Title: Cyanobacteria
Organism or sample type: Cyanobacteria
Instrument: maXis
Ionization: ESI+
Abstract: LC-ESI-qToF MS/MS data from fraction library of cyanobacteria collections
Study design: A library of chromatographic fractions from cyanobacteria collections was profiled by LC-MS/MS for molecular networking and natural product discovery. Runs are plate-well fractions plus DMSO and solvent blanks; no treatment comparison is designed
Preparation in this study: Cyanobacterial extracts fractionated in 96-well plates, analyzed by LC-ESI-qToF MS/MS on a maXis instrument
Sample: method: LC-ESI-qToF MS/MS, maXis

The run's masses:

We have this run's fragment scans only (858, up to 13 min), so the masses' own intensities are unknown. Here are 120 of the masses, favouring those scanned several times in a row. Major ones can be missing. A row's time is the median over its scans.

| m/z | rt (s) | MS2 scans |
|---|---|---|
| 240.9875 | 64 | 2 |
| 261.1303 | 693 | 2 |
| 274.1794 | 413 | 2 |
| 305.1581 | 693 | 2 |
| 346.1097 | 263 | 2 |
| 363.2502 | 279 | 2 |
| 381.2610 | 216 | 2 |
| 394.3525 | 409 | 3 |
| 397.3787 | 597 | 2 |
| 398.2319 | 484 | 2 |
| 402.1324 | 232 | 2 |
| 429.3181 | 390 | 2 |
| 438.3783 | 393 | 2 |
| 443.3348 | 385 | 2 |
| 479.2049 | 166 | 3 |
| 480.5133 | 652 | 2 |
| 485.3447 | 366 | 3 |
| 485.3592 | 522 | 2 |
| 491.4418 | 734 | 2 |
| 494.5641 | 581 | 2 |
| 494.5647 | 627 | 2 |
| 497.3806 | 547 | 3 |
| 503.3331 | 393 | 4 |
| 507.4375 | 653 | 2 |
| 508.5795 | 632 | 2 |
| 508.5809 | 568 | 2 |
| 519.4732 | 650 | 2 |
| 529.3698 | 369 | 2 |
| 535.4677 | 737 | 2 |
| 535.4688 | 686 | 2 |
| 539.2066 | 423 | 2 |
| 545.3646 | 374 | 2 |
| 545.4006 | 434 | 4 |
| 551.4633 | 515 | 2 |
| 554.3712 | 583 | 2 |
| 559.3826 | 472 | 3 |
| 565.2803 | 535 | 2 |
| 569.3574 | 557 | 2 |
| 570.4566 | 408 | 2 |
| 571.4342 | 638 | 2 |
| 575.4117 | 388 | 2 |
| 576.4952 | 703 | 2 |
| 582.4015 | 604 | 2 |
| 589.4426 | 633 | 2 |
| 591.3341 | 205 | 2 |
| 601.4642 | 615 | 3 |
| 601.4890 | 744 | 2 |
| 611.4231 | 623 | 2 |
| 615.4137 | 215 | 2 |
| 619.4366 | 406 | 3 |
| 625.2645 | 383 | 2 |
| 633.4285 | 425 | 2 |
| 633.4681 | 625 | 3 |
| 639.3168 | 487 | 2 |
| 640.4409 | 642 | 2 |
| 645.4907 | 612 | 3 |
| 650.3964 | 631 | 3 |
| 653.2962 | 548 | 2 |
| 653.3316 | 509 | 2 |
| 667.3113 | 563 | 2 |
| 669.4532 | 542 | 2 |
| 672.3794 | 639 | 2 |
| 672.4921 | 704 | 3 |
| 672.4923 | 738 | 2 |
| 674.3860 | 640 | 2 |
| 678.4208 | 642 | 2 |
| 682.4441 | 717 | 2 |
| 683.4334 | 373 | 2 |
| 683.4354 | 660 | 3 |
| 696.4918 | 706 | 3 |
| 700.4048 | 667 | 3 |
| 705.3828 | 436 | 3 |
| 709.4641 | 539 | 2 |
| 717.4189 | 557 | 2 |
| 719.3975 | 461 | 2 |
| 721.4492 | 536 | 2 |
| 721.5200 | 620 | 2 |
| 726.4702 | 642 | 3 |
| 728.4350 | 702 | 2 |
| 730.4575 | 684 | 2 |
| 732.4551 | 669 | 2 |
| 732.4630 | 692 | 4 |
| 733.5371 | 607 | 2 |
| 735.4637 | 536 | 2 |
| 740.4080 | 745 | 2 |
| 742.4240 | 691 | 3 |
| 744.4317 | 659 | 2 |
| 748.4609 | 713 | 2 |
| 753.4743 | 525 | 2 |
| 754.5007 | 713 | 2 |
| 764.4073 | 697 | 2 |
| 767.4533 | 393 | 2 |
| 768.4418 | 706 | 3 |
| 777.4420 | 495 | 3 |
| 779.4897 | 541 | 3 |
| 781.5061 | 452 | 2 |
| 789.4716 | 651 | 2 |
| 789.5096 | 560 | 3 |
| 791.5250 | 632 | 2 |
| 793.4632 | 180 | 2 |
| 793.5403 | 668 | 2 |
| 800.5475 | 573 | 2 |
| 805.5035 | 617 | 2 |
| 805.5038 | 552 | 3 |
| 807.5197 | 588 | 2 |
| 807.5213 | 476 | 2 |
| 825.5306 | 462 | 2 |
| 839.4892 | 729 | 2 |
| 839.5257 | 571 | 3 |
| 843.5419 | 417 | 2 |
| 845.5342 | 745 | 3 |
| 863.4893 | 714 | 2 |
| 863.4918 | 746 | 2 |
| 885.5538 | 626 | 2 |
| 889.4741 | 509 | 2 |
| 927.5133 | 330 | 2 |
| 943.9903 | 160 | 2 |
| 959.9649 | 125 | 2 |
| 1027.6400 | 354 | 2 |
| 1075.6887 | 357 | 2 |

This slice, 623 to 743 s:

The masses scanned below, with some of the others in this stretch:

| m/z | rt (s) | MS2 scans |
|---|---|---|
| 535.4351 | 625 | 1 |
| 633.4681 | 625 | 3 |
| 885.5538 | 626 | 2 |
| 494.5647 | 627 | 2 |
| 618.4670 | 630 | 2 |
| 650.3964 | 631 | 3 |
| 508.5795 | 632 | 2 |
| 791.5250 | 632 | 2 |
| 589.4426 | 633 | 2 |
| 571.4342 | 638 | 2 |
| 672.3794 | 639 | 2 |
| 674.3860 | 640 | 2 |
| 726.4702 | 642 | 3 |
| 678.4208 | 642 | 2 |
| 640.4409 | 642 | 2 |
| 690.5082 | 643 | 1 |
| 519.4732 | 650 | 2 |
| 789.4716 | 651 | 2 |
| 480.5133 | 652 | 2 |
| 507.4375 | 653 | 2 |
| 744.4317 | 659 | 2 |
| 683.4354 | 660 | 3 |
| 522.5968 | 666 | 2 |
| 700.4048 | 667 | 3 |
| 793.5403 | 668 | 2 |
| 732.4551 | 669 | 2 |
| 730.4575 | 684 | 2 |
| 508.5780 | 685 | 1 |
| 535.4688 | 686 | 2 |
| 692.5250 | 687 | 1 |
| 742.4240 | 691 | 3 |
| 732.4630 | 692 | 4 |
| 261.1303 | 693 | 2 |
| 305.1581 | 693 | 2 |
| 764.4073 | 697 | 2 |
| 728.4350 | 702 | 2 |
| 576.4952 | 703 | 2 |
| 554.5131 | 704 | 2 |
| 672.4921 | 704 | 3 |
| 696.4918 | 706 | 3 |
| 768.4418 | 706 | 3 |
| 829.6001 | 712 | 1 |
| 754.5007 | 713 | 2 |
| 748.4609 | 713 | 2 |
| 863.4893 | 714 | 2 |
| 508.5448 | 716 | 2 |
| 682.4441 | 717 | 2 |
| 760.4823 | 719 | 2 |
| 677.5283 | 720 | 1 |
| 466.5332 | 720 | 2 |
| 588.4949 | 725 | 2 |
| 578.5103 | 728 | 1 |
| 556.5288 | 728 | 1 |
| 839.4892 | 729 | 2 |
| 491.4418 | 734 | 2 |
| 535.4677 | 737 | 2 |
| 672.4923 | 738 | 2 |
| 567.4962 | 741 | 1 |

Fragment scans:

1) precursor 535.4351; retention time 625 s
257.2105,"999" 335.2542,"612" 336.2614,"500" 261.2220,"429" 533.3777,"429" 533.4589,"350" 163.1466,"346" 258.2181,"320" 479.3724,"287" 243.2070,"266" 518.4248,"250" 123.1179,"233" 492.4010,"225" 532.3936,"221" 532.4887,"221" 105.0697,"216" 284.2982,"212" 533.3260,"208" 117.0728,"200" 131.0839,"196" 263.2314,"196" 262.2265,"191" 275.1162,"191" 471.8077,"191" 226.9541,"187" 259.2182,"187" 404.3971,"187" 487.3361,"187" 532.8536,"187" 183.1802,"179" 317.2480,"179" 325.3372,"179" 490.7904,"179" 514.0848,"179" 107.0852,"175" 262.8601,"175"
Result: Tentative composition C33H59O5+.

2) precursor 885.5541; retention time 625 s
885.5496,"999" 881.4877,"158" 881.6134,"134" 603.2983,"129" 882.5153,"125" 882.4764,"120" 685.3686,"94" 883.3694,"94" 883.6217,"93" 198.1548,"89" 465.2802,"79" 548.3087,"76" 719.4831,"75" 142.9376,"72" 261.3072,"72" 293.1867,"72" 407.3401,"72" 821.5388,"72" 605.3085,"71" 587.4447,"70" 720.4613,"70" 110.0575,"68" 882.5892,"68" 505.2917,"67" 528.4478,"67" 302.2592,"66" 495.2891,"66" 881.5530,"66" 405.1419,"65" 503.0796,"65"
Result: Tentative composition C55H73N4O6+. Another ion of the same compound would help confirm this.
Assigned peaks: 302.2592: C19H32N3+; 528.4478: C33H58N3O2+; 603.2983: C37H39N4O4+; 605.3085: C37H41N4O4+; 821.5388: C54H69N4O3+; 885.5496: C55H73N4O6+ (precursor)

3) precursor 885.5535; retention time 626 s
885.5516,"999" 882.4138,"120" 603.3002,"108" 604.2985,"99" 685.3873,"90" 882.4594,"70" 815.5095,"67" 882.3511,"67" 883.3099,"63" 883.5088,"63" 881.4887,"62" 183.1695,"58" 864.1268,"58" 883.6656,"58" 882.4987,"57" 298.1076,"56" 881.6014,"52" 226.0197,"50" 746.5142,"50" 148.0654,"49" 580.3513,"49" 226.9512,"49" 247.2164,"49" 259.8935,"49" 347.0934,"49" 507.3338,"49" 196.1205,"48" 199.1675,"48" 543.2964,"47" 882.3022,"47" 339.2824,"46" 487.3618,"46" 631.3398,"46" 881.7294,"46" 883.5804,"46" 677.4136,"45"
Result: Tentative composition C55H73N4O6+. Another ion of the same compound would help confirm this.

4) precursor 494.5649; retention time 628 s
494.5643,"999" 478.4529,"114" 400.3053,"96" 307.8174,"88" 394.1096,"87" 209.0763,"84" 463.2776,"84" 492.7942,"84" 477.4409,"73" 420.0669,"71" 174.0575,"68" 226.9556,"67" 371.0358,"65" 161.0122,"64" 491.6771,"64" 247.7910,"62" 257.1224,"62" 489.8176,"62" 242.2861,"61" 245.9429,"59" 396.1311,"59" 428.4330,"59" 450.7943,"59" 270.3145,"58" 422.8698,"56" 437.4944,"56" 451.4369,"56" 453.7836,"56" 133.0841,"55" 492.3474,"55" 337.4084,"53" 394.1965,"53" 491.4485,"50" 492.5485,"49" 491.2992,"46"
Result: Tentative composition C34H72N+. This scan alone may not settle the call.

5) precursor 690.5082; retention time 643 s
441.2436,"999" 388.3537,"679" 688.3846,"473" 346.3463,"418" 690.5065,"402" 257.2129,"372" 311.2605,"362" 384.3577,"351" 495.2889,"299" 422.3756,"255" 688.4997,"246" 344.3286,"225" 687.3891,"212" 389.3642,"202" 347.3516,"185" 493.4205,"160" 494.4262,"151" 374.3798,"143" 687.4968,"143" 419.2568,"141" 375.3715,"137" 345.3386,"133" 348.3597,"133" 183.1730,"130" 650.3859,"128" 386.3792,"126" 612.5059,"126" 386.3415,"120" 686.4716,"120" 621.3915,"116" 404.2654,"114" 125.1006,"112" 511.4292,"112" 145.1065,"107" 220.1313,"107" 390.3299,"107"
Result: Tentative composition C37H73NO8P+.
Assigned peaks: 183.1730: C12H23O+; 220.1313: C13H18NO2+; 257.2129: C15H29O3+; 346.3463: C24H44N+; 348.3597: C24H46N+; 374.3798: C26H48N+; 386.3792: C27H48N+; 389.3642: C23H49O4+; 419.2568: C21H40O6P+; 422.3756: C23H53NO3P+; 511.4292: C31H60O3P+; 612.5059: C36H71NO4P+; 690.5065: C37H73NO8P+ (precursor)

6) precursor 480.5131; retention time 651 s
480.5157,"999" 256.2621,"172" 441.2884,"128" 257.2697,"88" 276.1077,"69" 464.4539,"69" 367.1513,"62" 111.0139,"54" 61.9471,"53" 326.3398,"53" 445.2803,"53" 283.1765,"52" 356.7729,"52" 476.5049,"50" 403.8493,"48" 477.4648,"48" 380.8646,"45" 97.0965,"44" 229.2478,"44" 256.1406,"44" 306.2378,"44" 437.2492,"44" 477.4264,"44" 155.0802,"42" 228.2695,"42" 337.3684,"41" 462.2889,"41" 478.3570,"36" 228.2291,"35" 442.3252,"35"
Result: Tentative composition C32H66NO+.

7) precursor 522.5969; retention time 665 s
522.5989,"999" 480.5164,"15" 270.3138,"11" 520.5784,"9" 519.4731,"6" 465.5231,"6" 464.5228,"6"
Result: Tentative composition C36H76N+.

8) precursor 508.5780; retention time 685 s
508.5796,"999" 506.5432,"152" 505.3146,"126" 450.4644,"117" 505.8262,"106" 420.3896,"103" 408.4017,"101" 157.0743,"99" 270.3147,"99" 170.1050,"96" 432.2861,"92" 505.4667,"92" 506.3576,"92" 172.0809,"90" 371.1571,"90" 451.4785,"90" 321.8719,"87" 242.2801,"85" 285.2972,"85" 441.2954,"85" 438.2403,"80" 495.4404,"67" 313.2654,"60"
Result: Tentative composition C35H74N+. This scan alone may not settle the call.

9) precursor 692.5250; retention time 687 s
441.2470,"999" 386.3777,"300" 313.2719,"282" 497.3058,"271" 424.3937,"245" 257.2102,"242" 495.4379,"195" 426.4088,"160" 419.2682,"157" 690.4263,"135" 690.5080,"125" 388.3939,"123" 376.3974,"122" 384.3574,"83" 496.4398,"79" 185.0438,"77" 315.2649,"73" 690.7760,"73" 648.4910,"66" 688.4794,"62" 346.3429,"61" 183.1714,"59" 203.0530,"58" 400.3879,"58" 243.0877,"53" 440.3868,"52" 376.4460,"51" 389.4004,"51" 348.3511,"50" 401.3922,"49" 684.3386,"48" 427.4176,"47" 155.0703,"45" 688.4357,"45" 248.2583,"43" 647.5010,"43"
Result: Tentative composition C37H75NO8P+.
Assigned peaks: 155.0703: C8H11O3+; 185.0438: C8H9O5+; 257.2102: C15H29O3+; 313.2719: C19H37O3+; 315.2649: C22H35O+; 346.3429: C24H44N+; 376.3974: C26H50N+; 388.3939: C27H50N+; 427.4176: C27H55O3+; 647.5010: C36H72O7P+; 648.4910: C35H71NO7P+

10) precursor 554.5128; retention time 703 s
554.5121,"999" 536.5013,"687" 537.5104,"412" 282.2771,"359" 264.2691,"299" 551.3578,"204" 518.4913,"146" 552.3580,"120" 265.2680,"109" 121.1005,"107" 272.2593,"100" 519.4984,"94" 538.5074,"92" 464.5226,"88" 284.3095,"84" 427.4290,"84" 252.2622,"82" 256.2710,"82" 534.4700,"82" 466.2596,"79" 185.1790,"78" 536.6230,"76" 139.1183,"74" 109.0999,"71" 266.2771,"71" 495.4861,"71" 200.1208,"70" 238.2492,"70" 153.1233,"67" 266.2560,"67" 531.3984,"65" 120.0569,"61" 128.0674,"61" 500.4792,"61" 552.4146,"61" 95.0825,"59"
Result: Probably Cer 34:1;O3, C34H67NO4, as [M+H]+.
Assigned peaks: 109.0999: C8H13+; 121.1005: C9H13+; 264.2691: C18H34N+; 272.2593: C16H34NO2+; 282.2771: C18H36NO+; 427.4290: C31H55+; 464.5226: C32H66N+; 500.4792: C34H62NO+; 518.4913: C34H64NO2+; 536.5013: C34H66NO3+; 554.5121: C34H68NO4+ (precursor)

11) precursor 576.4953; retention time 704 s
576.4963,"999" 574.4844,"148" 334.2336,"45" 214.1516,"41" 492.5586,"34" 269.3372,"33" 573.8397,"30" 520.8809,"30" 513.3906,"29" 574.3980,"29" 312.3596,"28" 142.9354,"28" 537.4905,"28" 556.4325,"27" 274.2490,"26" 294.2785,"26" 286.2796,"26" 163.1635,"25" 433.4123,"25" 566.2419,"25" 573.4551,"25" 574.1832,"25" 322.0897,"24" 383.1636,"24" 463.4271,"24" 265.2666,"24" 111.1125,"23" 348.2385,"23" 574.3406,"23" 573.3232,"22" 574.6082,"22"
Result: Appears at about the same time as scan 10, and together they fit one molecule, C34H67NO4, as [M+H]+ there and [M+Na]+ here. That would make the ion C34H67NNaO4+.

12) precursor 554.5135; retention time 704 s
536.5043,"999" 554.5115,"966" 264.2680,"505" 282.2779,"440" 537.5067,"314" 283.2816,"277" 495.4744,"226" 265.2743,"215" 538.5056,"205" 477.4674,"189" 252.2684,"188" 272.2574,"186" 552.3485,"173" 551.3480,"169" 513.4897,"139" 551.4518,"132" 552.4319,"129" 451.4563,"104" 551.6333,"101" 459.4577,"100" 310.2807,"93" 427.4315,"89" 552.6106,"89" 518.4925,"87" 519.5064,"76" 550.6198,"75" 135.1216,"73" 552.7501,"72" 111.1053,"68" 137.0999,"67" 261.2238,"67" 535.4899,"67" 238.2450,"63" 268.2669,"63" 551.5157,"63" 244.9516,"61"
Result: Probably Cer 34:1;O3, C34H67NO4, as [M+H]+.
Assigned peaks: 252.2684: C17H34N+; 261.2238: C18H29O+; 264.2680: C18H34N+; 272.2574: C16H34NO2+; 282.2779: C18H36NO+; 427.4315: C31H55+; 459.4577: C32H59O+; 477.4674: C32H61O2+; 495.4744: C32H63O3+; 513.4897: C32H65O4+; 518.4925: C34H64NO2+; 536.5043: C34H66NO3+; 554.5115: C34H68NO4+ (precursor)

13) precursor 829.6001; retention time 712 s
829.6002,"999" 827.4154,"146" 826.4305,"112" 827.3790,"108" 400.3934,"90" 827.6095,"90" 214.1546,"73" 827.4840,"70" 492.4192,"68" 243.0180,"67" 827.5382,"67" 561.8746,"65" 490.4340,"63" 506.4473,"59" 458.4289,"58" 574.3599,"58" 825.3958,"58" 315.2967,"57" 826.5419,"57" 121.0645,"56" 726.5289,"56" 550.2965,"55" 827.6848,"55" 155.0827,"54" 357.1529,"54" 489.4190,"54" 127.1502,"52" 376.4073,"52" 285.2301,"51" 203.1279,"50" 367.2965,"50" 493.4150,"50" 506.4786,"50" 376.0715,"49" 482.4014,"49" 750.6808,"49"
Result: Tentative composition C44H86NaO12+. Another ion of the same compound would help confirm this.

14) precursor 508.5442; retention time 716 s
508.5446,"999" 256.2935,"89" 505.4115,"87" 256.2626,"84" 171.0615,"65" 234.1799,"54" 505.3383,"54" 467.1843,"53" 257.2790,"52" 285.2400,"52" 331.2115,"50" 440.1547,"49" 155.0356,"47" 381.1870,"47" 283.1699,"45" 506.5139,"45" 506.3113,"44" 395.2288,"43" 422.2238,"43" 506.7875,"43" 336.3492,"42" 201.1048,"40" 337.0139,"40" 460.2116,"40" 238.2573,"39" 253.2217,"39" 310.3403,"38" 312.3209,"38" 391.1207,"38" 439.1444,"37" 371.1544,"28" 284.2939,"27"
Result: Tentative composition C34H70NO+. This scan alone may not settle the call.

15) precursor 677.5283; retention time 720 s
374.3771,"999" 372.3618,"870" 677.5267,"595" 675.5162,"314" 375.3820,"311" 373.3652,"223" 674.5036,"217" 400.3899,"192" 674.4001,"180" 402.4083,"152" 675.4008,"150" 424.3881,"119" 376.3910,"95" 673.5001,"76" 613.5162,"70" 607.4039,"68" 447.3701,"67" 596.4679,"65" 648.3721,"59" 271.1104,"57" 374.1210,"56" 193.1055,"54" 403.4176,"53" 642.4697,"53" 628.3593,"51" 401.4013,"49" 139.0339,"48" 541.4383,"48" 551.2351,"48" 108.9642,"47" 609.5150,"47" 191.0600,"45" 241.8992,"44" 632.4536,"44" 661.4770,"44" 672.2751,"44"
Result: Likely inorganic or metal-containing ion. This scan alone may not settle the call.

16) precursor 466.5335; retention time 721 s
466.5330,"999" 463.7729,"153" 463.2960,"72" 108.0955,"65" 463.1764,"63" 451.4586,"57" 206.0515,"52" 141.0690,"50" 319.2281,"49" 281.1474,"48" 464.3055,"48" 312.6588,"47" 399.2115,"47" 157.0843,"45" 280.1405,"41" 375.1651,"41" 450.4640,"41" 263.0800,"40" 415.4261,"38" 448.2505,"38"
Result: Tentative composition C32H68N+. This scan alone may not settle the call.

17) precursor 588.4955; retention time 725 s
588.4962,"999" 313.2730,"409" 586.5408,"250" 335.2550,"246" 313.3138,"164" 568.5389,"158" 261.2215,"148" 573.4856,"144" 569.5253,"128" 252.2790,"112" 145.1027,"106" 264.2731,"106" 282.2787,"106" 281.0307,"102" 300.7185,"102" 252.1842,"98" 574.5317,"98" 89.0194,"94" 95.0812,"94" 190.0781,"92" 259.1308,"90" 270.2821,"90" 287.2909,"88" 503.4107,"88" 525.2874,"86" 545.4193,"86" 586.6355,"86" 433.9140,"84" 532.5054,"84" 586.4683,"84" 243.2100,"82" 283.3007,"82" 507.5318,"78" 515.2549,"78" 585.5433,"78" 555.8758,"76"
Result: Tentative composition C35H67NNaO4+. Another ion of the same compound would help confirm this.

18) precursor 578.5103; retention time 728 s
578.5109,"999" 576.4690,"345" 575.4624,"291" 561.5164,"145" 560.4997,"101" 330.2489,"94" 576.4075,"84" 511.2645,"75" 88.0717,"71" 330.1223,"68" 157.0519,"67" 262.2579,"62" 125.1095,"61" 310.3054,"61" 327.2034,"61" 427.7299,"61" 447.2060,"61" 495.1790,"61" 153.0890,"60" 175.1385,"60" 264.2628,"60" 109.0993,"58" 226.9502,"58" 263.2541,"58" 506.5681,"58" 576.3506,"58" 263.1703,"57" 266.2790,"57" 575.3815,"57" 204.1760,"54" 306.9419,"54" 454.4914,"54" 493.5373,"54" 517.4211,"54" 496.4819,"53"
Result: Tentative composition C34H69NNaO4+. Another ion of the same compound would help confirm this.

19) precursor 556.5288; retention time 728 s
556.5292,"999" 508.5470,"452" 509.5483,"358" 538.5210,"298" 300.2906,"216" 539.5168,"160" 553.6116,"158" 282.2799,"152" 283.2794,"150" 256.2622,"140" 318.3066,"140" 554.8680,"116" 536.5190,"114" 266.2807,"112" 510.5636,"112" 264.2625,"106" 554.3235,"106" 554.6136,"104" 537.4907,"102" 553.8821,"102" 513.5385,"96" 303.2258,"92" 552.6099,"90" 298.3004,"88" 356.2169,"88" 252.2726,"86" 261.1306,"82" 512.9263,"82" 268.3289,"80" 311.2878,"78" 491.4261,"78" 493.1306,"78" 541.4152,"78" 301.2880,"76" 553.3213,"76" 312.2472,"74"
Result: Tentative composition C34H70NO4+.

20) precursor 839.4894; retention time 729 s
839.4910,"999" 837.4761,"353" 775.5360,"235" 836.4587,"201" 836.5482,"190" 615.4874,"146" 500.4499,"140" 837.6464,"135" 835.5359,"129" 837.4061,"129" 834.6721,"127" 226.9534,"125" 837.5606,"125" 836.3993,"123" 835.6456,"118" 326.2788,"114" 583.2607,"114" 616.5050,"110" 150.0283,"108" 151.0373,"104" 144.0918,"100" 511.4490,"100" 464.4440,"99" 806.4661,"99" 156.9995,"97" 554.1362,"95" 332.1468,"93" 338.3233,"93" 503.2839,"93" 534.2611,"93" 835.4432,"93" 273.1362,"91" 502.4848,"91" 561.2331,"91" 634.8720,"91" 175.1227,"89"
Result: Tentative composition C46H72NaO12+. This scan alone may not settle the call.

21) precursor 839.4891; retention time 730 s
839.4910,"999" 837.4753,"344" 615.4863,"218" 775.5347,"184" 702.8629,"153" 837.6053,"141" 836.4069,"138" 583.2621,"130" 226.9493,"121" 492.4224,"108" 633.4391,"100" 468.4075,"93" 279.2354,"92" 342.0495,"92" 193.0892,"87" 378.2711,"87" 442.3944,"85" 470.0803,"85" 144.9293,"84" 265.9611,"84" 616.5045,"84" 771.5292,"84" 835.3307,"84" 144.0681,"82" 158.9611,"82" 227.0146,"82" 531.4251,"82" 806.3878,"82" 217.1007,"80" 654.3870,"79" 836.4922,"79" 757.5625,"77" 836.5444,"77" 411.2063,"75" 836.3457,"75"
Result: Tentative composition C46H72NaO12+. This scan alone may not settle the call.

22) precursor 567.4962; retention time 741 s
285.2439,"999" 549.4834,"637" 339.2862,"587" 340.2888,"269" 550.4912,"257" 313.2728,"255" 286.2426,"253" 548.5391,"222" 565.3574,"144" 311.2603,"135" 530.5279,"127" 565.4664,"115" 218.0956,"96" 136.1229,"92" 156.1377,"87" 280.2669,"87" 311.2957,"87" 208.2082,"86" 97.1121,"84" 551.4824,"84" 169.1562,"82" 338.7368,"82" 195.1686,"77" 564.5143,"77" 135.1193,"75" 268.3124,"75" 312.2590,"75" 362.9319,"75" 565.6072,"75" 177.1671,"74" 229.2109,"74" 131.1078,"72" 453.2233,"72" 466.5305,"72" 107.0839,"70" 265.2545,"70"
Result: Ion C35H67O5+, likely [M+H]+ of C35H66O5; structure open. Class: Glycerolipids.
Assigned peaks: 107.0839: C8H11+; 131.1078: C7H15O2+; 265.2545: C18H33O+; 285.2439: C17H33O3+; 311.2603: C19H35O3+; 311.2957: C20H39O2+; 313.2728: C19H37O3+; 339.2862: C21H39O3+; 549.4834: C35H65O4+

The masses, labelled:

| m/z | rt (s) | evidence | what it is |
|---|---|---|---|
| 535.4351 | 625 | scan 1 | tentatively C33H59O5+ |
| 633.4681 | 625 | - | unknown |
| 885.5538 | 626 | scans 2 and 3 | tentatively C55H73N4O6+ |
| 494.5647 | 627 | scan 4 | tentatively C34H72N+ |
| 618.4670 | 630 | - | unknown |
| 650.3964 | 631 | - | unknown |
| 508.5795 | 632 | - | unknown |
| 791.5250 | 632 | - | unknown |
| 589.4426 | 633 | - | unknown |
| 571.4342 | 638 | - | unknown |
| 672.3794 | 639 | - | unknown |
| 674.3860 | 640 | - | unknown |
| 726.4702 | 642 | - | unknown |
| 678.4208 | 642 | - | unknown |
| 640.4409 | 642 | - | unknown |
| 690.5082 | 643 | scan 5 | tentatively C37H73NO8P+ |
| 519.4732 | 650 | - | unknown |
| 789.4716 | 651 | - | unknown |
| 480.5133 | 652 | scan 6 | tentatively C32H66NO+ |
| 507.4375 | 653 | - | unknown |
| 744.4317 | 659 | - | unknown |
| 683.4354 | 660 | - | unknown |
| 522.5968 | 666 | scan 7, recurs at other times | tentatively C36H76N+ (perhaps background, or a peak's tail) |
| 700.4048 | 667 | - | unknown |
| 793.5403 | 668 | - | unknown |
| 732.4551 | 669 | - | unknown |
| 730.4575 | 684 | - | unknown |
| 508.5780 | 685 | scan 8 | tentatively C35H74N+ |
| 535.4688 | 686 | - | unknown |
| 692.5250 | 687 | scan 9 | tentatively C37H75NO8P+ |
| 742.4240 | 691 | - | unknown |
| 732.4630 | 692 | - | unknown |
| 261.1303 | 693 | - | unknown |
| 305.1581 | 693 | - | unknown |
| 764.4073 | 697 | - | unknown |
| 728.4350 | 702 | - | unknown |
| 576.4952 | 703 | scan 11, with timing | probably [M+Na]+ of the molecule that gives 554.5131 (likely Cer 34:1;O3) |
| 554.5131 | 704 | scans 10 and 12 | likely Cer 34:1;O3, C34H67NO4 [M+H]+ |
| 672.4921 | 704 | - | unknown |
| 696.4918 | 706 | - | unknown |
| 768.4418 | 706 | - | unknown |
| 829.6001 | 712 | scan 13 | tentatively C44H86NaO12+ |
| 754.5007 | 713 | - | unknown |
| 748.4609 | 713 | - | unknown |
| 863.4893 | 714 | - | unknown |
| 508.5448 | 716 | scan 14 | tentatively C34H70NO+ |
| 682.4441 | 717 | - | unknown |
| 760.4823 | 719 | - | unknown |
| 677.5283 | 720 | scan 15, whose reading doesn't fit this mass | unknown |
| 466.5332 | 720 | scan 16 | tentatively C32H68N+ |
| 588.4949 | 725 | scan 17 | tentatively C35H67NNaO4+ |
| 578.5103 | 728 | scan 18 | tentatively C34H69NNaO4+ |
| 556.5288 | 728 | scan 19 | tentatively C34H70NO4+ |
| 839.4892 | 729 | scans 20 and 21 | tentatively C46H72NaO12+ |
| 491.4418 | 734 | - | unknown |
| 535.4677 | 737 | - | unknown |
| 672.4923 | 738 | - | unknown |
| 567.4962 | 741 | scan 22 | probably C35H66O5 [M+H]+ |

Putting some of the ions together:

- At 704 s, 2 masses probably come from one molecule, likely Cer 34:1;O3 (C34H67NO4): 554.5131 [M+H]+ and 576.4952 [M+Na]+.